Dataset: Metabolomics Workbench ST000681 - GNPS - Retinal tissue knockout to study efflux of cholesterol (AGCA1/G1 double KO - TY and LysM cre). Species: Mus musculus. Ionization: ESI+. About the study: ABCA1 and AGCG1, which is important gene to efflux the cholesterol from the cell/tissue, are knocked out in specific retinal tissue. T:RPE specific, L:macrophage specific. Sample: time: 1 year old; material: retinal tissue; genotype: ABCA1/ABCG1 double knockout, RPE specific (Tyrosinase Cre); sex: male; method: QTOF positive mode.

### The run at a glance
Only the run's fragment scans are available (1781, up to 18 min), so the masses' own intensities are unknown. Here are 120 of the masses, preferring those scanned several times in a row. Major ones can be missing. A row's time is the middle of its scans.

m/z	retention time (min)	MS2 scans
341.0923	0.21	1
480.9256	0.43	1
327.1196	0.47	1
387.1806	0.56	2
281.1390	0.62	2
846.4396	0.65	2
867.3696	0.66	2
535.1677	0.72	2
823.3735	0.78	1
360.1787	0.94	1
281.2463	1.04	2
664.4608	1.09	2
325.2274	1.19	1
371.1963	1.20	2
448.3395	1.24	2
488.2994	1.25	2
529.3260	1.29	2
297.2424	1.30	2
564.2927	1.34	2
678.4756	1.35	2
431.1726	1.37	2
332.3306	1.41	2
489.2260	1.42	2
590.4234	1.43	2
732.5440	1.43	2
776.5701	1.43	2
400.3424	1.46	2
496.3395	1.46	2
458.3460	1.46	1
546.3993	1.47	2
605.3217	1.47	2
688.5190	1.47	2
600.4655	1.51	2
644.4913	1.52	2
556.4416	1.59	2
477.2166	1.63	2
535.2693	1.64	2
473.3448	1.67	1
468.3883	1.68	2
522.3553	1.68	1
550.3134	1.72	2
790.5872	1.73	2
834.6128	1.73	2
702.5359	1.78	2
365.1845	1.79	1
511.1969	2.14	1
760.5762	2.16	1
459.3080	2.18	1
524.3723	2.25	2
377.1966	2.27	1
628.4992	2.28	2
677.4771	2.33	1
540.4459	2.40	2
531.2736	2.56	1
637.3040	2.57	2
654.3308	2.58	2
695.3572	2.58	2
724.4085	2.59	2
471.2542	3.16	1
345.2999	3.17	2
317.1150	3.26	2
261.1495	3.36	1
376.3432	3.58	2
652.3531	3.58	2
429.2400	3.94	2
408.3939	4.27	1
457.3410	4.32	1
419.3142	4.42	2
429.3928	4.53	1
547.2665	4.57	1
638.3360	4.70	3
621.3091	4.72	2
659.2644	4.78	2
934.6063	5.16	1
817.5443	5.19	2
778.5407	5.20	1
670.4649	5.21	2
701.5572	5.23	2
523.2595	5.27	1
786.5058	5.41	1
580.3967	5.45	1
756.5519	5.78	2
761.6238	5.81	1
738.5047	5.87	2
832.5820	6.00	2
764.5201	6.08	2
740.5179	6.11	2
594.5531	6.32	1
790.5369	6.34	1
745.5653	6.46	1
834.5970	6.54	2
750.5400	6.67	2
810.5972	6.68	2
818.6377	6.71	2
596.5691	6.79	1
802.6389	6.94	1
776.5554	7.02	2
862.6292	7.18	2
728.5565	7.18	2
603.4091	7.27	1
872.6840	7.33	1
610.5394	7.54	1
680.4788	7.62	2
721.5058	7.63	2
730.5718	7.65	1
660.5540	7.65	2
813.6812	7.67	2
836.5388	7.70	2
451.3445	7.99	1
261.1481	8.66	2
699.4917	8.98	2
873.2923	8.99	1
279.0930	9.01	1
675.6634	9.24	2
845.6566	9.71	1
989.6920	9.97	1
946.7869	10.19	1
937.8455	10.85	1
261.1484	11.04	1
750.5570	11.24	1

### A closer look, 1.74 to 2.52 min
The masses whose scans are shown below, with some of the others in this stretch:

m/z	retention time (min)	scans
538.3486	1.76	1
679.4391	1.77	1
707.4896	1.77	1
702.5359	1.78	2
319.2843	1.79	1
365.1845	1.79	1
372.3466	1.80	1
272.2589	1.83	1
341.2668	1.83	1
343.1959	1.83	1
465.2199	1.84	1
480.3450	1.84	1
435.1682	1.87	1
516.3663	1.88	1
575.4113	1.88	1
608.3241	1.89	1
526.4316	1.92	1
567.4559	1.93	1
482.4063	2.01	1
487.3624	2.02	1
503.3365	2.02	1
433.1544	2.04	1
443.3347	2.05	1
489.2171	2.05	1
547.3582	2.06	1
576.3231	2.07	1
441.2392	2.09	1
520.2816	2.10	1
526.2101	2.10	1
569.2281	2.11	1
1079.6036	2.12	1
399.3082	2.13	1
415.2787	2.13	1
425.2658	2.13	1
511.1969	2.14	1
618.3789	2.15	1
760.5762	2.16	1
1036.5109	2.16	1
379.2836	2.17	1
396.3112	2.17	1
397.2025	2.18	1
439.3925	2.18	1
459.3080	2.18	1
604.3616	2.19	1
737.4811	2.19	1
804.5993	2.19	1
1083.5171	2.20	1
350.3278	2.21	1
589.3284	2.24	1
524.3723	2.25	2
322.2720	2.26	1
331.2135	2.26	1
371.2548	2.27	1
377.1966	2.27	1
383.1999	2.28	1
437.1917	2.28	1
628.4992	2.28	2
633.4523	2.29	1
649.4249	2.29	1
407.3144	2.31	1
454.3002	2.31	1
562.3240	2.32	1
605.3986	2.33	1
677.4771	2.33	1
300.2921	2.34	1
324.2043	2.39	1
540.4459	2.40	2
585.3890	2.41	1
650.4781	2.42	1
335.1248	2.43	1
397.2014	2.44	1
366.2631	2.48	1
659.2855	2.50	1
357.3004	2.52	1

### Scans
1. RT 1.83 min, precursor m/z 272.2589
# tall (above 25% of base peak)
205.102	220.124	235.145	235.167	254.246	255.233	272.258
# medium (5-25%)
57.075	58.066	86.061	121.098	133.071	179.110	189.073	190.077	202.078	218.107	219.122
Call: The ion is C16H34NO2+. Much of the strong signal is not assigned to this ion.

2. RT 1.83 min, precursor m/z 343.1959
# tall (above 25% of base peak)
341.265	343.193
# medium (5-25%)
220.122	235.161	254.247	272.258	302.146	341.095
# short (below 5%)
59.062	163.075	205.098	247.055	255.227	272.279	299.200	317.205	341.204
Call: Best ion formula, uncertain: C15H27N4O5+. The call may need more than this one scan. Much of the strong signal is not assigned to this ion.

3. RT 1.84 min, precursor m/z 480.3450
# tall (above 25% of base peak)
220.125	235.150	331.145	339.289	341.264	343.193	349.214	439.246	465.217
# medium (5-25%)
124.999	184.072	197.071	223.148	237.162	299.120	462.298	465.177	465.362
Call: No confident match or formula.

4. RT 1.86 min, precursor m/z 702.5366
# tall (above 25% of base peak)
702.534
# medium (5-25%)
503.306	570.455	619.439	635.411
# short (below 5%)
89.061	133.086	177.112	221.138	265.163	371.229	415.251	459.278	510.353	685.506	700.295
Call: Best ion formula, uncertain: C35H76NO12+.

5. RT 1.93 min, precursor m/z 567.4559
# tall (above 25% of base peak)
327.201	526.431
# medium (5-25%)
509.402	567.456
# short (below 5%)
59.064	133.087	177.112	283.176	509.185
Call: The ion is C29H63N2O8+. This ion alone may not settle the call.

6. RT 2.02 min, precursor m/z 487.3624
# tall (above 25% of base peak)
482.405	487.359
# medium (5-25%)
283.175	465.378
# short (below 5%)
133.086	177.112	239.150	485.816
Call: Best ion formula, uncertain: C25H52NaO7+.

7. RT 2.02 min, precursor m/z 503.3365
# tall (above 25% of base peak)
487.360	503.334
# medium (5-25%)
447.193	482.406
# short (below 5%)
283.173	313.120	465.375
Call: Best ion formula, uncertain: C25H52KO7+. This ion alone may not settle the call. Much of the strong signal is not assigned to this ion.

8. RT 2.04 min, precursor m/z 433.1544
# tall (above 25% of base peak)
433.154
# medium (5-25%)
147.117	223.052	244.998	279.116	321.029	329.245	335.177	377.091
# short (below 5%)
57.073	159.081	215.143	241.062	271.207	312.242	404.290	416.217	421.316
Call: Precursor loses C4H8 to 377.091. Small ions: 147.117 C11H15+.

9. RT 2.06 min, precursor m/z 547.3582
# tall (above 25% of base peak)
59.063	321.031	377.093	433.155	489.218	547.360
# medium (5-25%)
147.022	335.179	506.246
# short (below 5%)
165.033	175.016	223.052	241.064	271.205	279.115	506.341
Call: Best ion formula, uncertain: C27H56KO8+. This ion alone may not settle the call. Much of the strong signal is not assigned to this ion.

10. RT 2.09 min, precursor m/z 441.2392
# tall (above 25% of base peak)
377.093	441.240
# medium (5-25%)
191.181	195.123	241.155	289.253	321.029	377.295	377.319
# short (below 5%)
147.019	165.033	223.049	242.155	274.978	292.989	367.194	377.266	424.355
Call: Best ion formula, uncertain: C25H38KO4+. This ion alone may not settle the call.

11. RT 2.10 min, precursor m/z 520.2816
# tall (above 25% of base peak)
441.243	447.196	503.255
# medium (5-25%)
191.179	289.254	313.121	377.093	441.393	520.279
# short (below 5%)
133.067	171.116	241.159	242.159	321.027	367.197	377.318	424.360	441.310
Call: Precursor loses NH3 to 503.255. Candidate ion formulas, none certain: C27H42N3O5S+ 0.26.

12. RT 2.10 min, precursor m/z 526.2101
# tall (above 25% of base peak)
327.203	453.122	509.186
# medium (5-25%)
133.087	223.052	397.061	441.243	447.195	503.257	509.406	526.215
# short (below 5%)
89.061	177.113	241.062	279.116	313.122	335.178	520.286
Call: Precursor loses NH3 to 509.186. Candidate ion formulas, none certain: C25H36NO9S+ 0.09.

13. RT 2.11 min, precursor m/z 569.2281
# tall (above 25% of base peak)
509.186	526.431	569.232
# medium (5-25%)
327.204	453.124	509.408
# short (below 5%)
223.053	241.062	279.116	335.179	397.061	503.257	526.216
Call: Best ion formula, uncertain: C33H38KO6+. This ion alone may not settle the call.

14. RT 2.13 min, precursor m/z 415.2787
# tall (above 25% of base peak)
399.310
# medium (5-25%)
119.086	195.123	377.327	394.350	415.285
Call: Best ion formula, uncertain: C21H44KO5+. This ion alone may not settle the call. Much of the strong signal is not assigned to this ion.

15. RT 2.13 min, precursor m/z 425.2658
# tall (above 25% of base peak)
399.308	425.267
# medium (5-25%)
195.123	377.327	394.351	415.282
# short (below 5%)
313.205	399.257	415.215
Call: Best ion formula, uncertain: C25H38NaO4+. This ion alone may not settle the call.

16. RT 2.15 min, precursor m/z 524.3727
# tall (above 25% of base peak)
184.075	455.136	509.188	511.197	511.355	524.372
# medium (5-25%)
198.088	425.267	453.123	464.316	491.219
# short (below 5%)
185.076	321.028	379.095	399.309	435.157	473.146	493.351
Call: Best ion formula, uncertain: C26H55NO7P+. A better scan would help confirm this. Much of the strong signal is not assigned to this ion.

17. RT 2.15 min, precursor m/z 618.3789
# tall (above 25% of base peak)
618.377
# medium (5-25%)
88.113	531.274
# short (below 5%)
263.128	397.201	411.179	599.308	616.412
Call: Small ions: 88.113 C5H14N+. Candidate ion formulas, none certain: C38H52NO6+ 0.15.

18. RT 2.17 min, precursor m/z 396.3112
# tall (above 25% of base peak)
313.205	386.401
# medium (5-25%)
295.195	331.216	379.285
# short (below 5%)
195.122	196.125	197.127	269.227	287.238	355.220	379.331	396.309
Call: Best ion formula, uncertain: C23H42NO4+. This ion alone may not settle the call. Much of the strong signal is not assigned to this ion.

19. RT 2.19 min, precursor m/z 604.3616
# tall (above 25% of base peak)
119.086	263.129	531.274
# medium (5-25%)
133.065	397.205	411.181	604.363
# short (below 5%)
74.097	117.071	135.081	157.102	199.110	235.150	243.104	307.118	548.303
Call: Small ions: 119.086 C9H11+. Candidate ion formulas, none certain: C30H55NO9P+ 0.22; C37H50NO6+ 0.20.

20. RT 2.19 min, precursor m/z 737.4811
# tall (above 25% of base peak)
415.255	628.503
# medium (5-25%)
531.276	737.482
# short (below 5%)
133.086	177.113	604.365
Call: Best ion formula, uncertain: C36H74KO12+. This ion alone may not settle the call.

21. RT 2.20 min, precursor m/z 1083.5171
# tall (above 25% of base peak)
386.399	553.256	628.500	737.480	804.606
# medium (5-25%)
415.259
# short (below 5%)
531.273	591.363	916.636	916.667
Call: Best ion formula, uncertain: C66H76NaO12+. This ion alone may not settle the call. Much of the strong signal is not assigned to this ion.

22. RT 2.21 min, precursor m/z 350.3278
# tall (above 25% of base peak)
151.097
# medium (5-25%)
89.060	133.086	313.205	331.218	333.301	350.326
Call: Tentatively 2-[2-(2-tridecoxyethoxy)ethoxy]ethanol, CCCCCCCCCCCCCOCCOCCOCCO or a related isomer (C19H40O4, [M+NH4]+).
Peak formulas, by exact mass:
- 350.326: C19H44NO4+ precursor
- 333.301: C19H41O4+
- 151.097: C6H15O4+

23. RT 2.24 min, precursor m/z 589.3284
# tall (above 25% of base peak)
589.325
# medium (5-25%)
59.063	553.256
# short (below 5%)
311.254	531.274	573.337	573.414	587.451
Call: Best ion formula, uncertain: C35H45N2O6+. This ion alone may not settle the call.

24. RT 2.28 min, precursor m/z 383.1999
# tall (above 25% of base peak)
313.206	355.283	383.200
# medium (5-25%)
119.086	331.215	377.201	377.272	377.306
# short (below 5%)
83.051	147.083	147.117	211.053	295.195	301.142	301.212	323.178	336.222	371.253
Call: Small ions: 147.117 C11H15+, 119.086 C9H11+.

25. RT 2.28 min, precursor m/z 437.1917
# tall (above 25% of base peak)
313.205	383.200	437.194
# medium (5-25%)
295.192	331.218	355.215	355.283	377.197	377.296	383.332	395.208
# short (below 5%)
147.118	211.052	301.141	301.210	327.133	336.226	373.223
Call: Candidate ion formulas, none certain: C22H30KN4O3+ 0.64. The first would be C22H30N4O3 as [M+K]+. If C22H30KN4O3+: assigned product ions: 373.223 C20H29N4O3+, 355.215 C20H27N4O2+, 301.141 C14H22KN4O+.

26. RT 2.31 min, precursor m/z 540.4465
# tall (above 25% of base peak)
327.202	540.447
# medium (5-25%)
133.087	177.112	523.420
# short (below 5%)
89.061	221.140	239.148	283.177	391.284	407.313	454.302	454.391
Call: C28H62NO8+; most likely C28H58O8 as [M+NH4]+. No structure assigned.
Peak formulas, by exact mass:
- 540.447: C28H62NO8+ precursor
- 523.420: C28H59O8+
- 327.202: C14H31O8+
- 283.177: C12H27O7+
Possible structures for C28H58O8 [M+NH4]+ (probability):
- CCCCCCCCCCCCCCOCCOCCOCCOCCOCCOCCOCCO (26%)
- CCCCCCCCCCCCC(C)OCCOCCOCCOCCOCCOCCOCCO (in silico) (6%)
- other (68%)

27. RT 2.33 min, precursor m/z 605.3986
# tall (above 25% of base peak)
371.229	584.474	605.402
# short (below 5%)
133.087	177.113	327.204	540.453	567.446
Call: Best ion formula, uncertain: C30H62KO9+. This ion alone may not settle the call. Much of the strong signal is not assigned to this ion.

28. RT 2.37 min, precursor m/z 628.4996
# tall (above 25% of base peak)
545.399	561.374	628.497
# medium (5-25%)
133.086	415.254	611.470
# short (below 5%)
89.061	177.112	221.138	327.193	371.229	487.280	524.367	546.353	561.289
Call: Best ion formula, uncertain: C32H70NO10+.

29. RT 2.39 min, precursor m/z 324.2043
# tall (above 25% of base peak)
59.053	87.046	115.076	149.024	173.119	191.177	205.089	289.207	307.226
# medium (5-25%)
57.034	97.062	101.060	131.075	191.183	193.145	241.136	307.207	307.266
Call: Small ions: 57.034 C3H5O+.

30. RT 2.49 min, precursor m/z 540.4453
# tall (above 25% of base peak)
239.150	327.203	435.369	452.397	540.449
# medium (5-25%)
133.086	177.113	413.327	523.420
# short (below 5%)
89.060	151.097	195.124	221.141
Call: Best ion formula, uncertain: C28H62NO8+.
Peak formulas, by exact mass:
- 540.449: C28H62NO8+ precursor
- 523.420: C28H59O8+
- 435.369: C24H51O6+
- 327.203: C14H31O8+
- 239.150: C10H23O6+
- 195.124: C8H19O5+

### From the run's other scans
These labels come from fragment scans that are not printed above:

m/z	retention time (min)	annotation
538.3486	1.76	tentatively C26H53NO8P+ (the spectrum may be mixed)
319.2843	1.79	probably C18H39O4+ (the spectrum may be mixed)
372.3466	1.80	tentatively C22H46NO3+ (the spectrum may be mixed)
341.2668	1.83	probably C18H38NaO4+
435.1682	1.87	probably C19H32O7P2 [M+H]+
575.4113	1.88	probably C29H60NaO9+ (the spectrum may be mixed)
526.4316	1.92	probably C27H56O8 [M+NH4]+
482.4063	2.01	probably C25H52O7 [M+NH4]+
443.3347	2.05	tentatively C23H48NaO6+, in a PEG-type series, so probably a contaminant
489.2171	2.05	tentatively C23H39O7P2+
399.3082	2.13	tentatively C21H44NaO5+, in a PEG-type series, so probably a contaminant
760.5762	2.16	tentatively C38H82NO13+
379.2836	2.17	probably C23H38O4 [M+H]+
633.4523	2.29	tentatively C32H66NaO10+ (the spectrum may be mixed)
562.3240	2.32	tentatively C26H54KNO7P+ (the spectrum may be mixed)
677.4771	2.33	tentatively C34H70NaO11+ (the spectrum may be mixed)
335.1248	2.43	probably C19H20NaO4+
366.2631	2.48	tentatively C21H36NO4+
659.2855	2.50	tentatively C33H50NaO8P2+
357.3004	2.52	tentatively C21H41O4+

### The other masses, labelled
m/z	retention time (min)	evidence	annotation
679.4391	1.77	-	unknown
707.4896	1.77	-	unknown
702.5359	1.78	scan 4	tentatively C35H76NO12+
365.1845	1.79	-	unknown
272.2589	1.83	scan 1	probably C16H34NO2+ (the spectrum may be mixed)
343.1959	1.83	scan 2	tentatively C15H27N4O5+ (the spectrum may be mixed)
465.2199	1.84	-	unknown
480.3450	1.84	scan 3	unknown
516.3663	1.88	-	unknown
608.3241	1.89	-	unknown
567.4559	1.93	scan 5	probably C29H63N2O8+
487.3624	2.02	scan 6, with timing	probably [M+Na]+ of the molecule that gives 482.4063 (C25H52O7)
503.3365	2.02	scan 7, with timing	probably [M+K]+ of the molecule that gives 482.4063 (C25H52O7)
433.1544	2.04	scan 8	unknown
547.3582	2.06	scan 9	tentatively C27H56KO8+ (the spectrum may be mixed)
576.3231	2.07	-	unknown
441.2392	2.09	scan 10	tentatively C25H38KO4+
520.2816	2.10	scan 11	unknown
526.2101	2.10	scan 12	unknown
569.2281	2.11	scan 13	tentatively C33H38KO6+
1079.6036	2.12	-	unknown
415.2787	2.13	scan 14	tentatively C21H44KO5+ (the spectrum may be mixed)
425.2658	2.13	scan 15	tentatively C25H38NaO4+
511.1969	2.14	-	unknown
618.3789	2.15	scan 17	unknown
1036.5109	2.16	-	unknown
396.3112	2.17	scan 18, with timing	probably [M+NH4]+ of the molecule that gives 379.2836 (C23H38O4)
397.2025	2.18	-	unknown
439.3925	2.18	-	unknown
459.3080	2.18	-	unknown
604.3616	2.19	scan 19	unknown
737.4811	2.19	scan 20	tentatively C36H74KO12+
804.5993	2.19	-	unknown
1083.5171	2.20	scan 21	tentatively C66H76NaO12+ (the spectrum may be mixed)
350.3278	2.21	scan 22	tentatively 2-[2-(2-tridecoxyethoxy)ethoxy]ethanol or an isomer, C19H40O4 [M+NH4]+, usually a lab contaminant
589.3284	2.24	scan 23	tentatively C35H45N2O6+
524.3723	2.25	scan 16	tentatively C26H55NO7P+ (the spectrum may be mixed)
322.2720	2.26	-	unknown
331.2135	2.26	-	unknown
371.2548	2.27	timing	probably [M+K]+ of the molecule that gives 350.3278 (tentatively 2-[2-(2-tridecoxyethoxy)ethoxy]ethanol or an isomer), usually a lab contaminant
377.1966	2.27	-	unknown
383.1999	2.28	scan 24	unknown
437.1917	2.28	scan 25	unknown
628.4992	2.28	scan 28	tentatively C32H70NO10+
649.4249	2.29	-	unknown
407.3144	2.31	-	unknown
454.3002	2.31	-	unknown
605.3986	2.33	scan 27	tentatively C30H62KO9+ (the spectrum may be mixed)
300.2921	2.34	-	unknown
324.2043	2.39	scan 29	unknown
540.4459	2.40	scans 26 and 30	probably C28H58O8 [M+NH4]+, in a PEG-type series, so probably a contaminant
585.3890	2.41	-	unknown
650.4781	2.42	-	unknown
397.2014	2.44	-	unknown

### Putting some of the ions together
- At 2.01 min, 3 masses probably come from one molecule, C25H52O7: 482.4063 [M+NH4]+, 487.3624 [M+Na]+ and 503.3365 [M+K]+.
- At 2.17 min, 2 masses probably come from one molecule, C23H38O4: 379.2836 [M+H]+ and 396.3112 [M+NH4]+.
- At 2.21 min, 2 masses probably come from one molecule, tentatively 2-[2-(2-tridecoxyethoxy)ethoxy]ethanol or an isomer (C19H40O4), usually a lab contaminant: 350.3278 [M+NH4]+ and 371.2548 [M+K]+.